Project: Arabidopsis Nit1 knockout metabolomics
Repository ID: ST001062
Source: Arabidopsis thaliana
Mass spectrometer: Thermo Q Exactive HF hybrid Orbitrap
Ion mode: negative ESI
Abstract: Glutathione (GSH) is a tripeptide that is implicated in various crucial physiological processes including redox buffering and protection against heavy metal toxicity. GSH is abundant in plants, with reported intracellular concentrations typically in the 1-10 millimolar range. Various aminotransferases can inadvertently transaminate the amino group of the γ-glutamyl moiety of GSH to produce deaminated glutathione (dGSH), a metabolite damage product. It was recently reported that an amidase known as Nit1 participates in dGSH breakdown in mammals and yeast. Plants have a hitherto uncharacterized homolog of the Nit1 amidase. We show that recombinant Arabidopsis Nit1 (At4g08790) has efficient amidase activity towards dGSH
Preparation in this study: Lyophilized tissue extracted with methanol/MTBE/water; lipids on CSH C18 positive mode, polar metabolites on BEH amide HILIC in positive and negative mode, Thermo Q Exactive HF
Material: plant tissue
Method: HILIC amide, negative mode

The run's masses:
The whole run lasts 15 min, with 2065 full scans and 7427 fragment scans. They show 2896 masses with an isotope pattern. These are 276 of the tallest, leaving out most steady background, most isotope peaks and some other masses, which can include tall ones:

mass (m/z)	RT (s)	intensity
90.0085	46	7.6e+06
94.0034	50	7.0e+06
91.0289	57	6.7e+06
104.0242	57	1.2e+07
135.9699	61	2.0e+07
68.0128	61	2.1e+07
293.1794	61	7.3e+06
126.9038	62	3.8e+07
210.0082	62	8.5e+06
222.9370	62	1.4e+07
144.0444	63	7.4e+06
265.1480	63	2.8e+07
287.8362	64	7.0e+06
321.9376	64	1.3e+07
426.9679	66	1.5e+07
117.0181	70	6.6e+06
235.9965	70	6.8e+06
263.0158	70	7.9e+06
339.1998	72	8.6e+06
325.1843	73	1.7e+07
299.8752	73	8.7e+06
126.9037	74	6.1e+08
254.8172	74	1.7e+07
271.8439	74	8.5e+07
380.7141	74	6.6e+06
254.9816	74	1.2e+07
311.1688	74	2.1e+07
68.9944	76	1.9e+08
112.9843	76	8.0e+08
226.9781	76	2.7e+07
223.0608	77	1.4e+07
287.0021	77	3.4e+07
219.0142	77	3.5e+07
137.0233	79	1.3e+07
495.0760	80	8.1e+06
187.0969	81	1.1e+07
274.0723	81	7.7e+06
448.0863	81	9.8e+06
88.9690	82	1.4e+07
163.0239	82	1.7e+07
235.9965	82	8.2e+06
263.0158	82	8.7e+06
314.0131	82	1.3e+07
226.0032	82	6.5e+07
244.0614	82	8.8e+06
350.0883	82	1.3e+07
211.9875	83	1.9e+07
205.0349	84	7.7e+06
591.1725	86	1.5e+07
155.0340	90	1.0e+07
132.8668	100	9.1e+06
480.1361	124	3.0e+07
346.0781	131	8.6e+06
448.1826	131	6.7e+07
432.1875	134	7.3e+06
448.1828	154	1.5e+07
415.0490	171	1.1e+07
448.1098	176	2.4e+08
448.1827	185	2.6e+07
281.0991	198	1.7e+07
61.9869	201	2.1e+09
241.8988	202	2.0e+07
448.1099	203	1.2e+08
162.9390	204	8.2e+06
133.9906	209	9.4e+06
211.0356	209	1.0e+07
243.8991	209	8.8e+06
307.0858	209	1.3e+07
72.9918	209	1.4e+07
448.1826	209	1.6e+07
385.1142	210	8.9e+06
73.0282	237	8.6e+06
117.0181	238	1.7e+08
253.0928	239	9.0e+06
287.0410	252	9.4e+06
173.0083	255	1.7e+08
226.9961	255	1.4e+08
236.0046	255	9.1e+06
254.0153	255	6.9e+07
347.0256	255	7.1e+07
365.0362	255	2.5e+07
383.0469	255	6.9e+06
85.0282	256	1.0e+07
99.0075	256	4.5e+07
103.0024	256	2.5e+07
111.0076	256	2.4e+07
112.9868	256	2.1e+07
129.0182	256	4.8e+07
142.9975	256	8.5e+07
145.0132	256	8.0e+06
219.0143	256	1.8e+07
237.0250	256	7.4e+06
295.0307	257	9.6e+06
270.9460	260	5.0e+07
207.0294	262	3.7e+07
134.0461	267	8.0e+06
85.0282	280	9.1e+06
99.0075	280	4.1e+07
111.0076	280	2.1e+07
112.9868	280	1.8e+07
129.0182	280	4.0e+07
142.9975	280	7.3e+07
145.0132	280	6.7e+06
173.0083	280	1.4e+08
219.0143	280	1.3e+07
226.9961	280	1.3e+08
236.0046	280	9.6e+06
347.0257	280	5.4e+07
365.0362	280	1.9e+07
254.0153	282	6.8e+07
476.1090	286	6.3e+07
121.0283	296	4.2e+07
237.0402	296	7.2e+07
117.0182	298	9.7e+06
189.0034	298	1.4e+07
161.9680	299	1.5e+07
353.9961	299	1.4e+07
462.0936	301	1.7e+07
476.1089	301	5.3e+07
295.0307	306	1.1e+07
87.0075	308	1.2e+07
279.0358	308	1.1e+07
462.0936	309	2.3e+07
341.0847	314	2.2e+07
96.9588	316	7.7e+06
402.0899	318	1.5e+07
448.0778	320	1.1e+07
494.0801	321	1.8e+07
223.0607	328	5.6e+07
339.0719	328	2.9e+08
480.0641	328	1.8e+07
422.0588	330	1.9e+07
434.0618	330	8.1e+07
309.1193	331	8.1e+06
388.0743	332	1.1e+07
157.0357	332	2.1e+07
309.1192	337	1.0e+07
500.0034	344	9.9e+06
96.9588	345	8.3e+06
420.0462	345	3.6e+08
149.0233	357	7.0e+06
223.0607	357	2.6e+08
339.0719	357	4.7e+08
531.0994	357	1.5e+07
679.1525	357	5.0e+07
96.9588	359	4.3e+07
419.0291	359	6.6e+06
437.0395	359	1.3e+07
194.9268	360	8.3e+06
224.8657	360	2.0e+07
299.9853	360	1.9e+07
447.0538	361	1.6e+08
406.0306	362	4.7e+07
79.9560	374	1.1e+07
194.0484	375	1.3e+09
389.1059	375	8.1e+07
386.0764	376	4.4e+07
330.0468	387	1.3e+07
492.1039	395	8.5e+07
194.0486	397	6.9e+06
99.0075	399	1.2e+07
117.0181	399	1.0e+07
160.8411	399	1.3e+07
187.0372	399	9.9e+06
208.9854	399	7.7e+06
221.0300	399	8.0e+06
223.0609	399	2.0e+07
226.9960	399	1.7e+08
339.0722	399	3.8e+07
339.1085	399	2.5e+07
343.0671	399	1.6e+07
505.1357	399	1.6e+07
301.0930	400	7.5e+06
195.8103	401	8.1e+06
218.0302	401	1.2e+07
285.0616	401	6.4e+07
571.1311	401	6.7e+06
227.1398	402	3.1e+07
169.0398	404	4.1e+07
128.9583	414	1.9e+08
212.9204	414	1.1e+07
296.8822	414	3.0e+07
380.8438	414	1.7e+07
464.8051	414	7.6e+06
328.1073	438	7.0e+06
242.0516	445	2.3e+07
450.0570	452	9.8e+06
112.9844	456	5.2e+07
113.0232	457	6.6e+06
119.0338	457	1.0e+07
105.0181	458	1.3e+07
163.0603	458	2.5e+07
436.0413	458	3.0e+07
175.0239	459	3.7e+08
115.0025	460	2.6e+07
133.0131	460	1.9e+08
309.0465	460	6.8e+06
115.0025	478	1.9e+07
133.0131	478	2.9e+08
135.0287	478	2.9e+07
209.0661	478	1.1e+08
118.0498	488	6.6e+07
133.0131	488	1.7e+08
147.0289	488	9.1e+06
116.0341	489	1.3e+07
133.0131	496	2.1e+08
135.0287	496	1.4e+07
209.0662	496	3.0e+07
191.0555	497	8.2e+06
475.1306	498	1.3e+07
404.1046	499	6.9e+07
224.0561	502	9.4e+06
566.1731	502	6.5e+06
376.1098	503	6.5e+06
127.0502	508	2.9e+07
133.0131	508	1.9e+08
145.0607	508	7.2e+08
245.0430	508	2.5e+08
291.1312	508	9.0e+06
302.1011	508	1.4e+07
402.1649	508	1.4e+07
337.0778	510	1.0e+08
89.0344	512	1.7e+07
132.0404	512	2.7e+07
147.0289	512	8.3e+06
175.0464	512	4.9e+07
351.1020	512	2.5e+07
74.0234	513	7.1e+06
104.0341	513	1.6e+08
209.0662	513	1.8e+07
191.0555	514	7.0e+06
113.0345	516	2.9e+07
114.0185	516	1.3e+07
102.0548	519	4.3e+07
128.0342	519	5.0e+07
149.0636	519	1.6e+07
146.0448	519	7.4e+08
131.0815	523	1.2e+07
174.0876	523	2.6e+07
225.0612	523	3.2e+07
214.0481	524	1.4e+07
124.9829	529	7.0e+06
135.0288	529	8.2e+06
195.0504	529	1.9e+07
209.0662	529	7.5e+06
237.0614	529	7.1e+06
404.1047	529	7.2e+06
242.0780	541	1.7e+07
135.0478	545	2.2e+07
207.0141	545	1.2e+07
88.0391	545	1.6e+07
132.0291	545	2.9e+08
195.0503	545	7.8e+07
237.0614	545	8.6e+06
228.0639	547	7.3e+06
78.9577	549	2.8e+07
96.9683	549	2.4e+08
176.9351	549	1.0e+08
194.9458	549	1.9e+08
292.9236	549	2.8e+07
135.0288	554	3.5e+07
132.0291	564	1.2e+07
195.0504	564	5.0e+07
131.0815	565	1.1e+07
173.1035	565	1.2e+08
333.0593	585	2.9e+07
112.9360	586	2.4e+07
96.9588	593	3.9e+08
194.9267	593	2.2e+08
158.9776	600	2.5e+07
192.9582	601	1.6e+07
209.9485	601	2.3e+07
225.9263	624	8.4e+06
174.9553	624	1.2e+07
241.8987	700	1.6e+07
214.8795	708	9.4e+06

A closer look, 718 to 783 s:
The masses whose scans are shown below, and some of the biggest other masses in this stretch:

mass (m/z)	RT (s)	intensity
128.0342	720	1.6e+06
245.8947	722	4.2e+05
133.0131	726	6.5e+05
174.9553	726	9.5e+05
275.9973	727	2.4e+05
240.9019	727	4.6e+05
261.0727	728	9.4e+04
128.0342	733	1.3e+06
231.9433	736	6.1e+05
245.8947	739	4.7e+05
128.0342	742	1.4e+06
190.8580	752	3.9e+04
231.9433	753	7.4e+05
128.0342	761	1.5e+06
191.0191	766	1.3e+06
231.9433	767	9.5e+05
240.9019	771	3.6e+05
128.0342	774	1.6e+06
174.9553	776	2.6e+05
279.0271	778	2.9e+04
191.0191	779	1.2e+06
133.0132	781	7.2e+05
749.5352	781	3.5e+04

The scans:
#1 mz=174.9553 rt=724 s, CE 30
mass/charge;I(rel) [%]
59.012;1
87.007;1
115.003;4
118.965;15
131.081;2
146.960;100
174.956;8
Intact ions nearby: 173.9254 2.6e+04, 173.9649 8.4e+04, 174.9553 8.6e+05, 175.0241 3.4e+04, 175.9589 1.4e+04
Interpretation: Reads as inorganic or metal-containing ion. (p = 0.80)

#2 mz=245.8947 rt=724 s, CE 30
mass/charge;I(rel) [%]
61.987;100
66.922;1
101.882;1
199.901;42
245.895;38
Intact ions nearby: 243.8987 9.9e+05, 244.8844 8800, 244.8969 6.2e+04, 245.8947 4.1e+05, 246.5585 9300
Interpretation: Reads as inorganic or metal-containing ion. This scan alone may not settle the call. (p = 0.76)

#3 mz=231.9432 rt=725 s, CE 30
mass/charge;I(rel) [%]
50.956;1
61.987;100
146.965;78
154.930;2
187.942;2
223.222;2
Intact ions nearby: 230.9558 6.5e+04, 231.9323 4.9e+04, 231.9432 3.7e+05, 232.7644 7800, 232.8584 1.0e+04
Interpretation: Reads as inorganic or metal-containing ion. (p = 0.80)

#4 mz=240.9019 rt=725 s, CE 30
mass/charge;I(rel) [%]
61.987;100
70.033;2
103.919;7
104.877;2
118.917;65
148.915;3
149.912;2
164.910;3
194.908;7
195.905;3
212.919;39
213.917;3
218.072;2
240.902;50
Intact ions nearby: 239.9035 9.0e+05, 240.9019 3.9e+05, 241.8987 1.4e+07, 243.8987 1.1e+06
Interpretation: Reads as inorganic or metal-containing ion. (p = 0.80)

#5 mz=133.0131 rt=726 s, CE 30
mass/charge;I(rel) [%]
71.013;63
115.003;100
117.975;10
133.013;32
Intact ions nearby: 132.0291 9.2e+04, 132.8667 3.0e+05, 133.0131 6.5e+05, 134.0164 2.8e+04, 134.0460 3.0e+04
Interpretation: The ion is C4H5O5-. This scan alone may not settle the call. (p = 0.93).
Annotated peaks:
133.013 = C4H5O5- precursor
115.003 = C4H3O4- loss of H2O
71.013 = C3H3O2- loss of CH2O3

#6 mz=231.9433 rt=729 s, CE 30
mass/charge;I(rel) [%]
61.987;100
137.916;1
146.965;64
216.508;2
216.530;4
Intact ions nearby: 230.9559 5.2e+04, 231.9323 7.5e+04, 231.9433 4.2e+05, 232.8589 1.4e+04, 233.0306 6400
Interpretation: Likely salt cluster ion: N3O9Na2-. This scan alone may not settle the call. (p = 0.95)

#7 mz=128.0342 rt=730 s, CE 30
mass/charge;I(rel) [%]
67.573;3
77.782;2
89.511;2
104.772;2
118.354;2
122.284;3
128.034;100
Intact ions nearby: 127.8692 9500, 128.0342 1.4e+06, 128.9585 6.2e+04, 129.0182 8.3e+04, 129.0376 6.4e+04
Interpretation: Best ion formula, uncertain: C5H6NO3-. This scan alone may not settle the call.

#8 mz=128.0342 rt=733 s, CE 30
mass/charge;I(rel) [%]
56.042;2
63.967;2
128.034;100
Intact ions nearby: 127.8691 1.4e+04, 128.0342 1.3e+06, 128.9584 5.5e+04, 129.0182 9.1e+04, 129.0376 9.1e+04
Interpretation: Best ion formula, uncertain: C5H6NO3-. This scan alone may not settle the call.

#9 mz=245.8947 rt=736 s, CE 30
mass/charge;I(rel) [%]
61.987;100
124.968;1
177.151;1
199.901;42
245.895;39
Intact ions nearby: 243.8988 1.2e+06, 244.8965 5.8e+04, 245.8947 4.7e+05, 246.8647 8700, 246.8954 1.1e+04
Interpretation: Reads as inorganic or metal-containing ion. (p = 0.65)

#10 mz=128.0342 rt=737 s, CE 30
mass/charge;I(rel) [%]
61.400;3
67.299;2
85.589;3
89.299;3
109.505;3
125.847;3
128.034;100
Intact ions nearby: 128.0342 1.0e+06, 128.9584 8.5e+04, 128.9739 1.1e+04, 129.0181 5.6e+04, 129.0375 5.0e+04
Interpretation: Best ion formula, uncertain: C5H6NO3-. This scan alone may not settle the call.

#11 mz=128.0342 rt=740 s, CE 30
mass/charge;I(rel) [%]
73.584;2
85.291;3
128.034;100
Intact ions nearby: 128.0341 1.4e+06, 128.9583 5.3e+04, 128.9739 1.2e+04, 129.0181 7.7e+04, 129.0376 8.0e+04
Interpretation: Best ion formula, uncertain: C5H6NO3-. This scan alone may not settle the call.

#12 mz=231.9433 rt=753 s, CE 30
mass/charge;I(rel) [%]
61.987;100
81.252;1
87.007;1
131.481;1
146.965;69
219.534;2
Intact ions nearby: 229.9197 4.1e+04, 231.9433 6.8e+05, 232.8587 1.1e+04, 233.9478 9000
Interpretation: Likely salt cluster ion: N3O9Na2-. (p = 0.97)

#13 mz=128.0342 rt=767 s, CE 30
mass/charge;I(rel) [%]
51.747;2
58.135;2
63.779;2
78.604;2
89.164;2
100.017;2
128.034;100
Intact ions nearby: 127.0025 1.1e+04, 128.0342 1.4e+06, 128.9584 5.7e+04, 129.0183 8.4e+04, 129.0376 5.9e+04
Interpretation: Best ion formula, uncertain: C5H6NO3-. This scan alone may not settle the call.

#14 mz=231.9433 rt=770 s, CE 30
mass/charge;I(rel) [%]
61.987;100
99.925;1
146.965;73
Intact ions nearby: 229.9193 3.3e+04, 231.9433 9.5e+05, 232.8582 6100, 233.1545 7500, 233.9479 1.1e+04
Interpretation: Reads as inorganic or metal-containing ion. (p = 0.80)

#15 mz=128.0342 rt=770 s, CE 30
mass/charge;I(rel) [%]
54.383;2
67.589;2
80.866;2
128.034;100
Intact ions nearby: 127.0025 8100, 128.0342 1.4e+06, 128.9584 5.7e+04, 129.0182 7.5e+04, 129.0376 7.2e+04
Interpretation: Best ion formula, uncertain: C5H6NO3-. This scan alone may not settle the call.

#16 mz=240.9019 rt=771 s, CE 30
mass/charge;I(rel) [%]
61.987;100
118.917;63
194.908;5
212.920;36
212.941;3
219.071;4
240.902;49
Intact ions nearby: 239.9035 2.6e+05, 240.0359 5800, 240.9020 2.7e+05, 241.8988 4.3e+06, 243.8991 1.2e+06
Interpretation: Reads as inorganic or metal-containing ion. (p = 0.80)

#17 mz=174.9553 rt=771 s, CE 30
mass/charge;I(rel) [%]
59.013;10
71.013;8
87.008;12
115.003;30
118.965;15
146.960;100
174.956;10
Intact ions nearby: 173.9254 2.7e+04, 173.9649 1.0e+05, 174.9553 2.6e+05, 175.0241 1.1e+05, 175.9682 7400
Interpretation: Reads as inorganic or metal-containing ion. (p = 0.80)

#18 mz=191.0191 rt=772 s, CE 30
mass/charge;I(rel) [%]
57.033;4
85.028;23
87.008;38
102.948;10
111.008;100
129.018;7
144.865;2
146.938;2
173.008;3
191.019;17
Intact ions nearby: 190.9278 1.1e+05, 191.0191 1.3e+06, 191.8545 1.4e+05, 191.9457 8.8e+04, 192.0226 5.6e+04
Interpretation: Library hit: Citric acid; C6H8O7; [M-H]-; O=C(O)C(O)(CC(=O)O)CC(=O)O. Belongs to Organic acids and derivatives / Carboxylic acids and derivatives.
Annotated peaks:
191.019 = C6H7O7- precursor
173.008 = C6H5O6- loss of H2O
129.018 = C5H5O4- loss of CH2O3
111.008 = C5H3O3- loss of CH4O4
87.008 = C3H3O3- loss of C3H4O4
85.028 = C4H5O2- loss of C2H2O5
57.033 = C3H5O- loss of C3H2O6

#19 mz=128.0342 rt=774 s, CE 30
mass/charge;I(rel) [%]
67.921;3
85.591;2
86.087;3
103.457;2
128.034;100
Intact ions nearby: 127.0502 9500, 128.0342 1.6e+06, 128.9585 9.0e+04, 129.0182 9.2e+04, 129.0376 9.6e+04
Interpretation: Best ion formula, uncertain: C5H6NO3-. This scan alone may not settle the call.

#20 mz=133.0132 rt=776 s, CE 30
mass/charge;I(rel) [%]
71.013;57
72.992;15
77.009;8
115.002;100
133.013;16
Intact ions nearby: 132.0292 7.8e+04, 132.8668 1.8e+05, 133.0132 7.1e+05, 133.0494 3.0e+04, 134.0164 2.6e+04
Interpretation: The ion is C4H5O5-. (p = 0.92).
Annotated peaks:
133.013 = C4H5O5- precursor
115.002 = C4H3O4- loss of H2O
72.992 = C2HO3- loss of C2H4O2
71.013 = C3H3O2- loss of CH2O3

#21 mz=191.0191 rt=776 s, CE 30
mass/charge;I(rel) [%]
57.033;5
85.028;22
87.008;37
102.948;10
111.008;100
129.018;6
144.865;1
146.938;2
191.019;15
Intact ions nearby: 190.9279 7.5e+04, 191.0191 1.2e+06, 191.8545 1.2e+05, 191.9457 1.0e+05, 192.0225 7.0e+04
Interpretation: Neutral formula C6H8O7 ([M-H]-); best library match Citric acid, SMILES O=C(O)CC(O)(CC(=O)O)C(=O)O.
Annotated peaks:
191.019 = C6H7O7- precursor
129.018 = C5H5O4- loss of CH2O3
111.008 = C5H3O3- loss of CH4O4
87.008 = C3H3O3- loss of C3H4O4
85.028 = C4H5O2- loss of C2H2O5
57.033 = C3H5O- loss of C3H2O6

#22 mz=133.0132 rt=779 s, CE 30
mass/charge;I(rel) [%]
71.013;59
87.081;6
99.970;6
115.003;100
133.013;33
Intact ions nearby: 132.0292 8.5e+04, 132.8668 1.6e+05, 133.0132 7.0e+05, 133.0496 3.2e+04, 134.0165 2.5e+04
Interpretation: The ion is C4H5O5-. (p = 0.92).
Annotated peaks:
133.013 = C4H5O5- precursor
115.003 = C4H3O4- loss of H2O
71.013 = C3H3O2- loss of CH2O3

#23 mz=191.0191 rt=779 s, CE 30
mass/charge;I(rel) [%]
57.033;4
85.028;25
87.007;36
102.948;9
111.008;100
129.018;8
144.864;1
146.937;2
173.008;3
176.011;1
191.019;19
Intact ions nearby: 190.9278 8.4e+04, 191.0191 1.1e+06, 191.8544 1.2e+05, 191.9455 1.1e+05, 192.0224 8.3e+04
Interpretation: Level 2: Citric acid | C6H8O7 | [M-H]- | O=C(O)CC(O)(CC(=O)O)C(=O)O. Belongs to Carboxylic acids and derivatives.
Annotated peaks:
191.019 = C6H7O7- precursor
173.008 = C6H5O6- loss of H2O
129.018 = C5H5O4- loss of CH2O3
111.008 = C5H3O3- loss of CH4O4
87.007 = C3H3O3- loss of C3H4O4
85.028 = C4H5O2- loss of C2H2O5
57.033 = C3H5O- loss of C3H2O6

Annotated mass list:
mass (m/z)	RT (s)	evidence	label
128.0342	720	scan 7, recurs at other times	tentatively C5H6NO3- (perhaps background, or a peak's tail)
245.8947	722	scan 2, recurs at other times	probably an inorganic or metal-containing ion (perhaps background, or a peak's tail)
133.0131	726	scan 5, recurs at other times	probably C4H5O5- (perhaps background, or a peak's tail)
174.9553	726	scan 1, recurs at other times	probably an inorganic or metal-containing ion (perhaps background, or a peak's tail)
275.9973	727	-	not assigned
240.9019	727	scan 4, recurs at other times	probably an inorganic or metal-containing ion (perhaps background, or a peak's tail)
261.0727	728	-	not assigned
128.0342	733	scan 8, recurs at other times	tentatively C5H6NO3- (perhaps background, or a peak's tail)
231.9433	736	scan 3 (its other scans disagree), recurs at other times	probably an inorganic or metal-containing ion (perhaps background, or a peak's tail)
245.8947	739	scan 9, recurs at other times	probably an inorganic or metal-containing ion (perhaps background, or a peak's tail)
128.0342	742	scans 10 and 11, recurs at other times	tentatively C5H6NO3- (perhaps background, or a peak's tail)
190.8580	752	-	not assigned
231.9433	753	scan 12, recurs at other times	probably a salt cluster ion (perhaps background, or a peak's tail)
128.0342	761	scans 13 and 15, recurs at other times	tentatively C5H6NO3- (perhaps background, or a peak's tail)
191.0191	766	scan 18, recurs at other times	putatively Citric acid, C6H8O7 [M-H]- (perhaps background, or a peak's tail)
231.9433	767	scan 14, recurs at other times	probably an inorganic or metal-containing ion (perhaps background, or a peak's tail)
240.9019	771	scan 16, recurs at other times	probably an inorganic or metal-containing ion (perhaps background, or a peak's tail)
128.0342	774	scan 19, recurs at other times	tentatively C5H6NO3- (perhaps background, or a peak's tail)
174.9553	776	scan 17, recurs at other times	probably an inorganic or metal-containing ion (perhaps background, or a peak's tail)
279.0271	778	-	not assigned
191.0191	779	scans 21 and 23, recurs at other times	putatively Citric acid, C6H8O7 [M-H]- (perhaps background, or a peak's tail)
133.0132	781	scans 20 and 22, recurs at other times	C4H5O5- (perhaps background, or a peak's tail)
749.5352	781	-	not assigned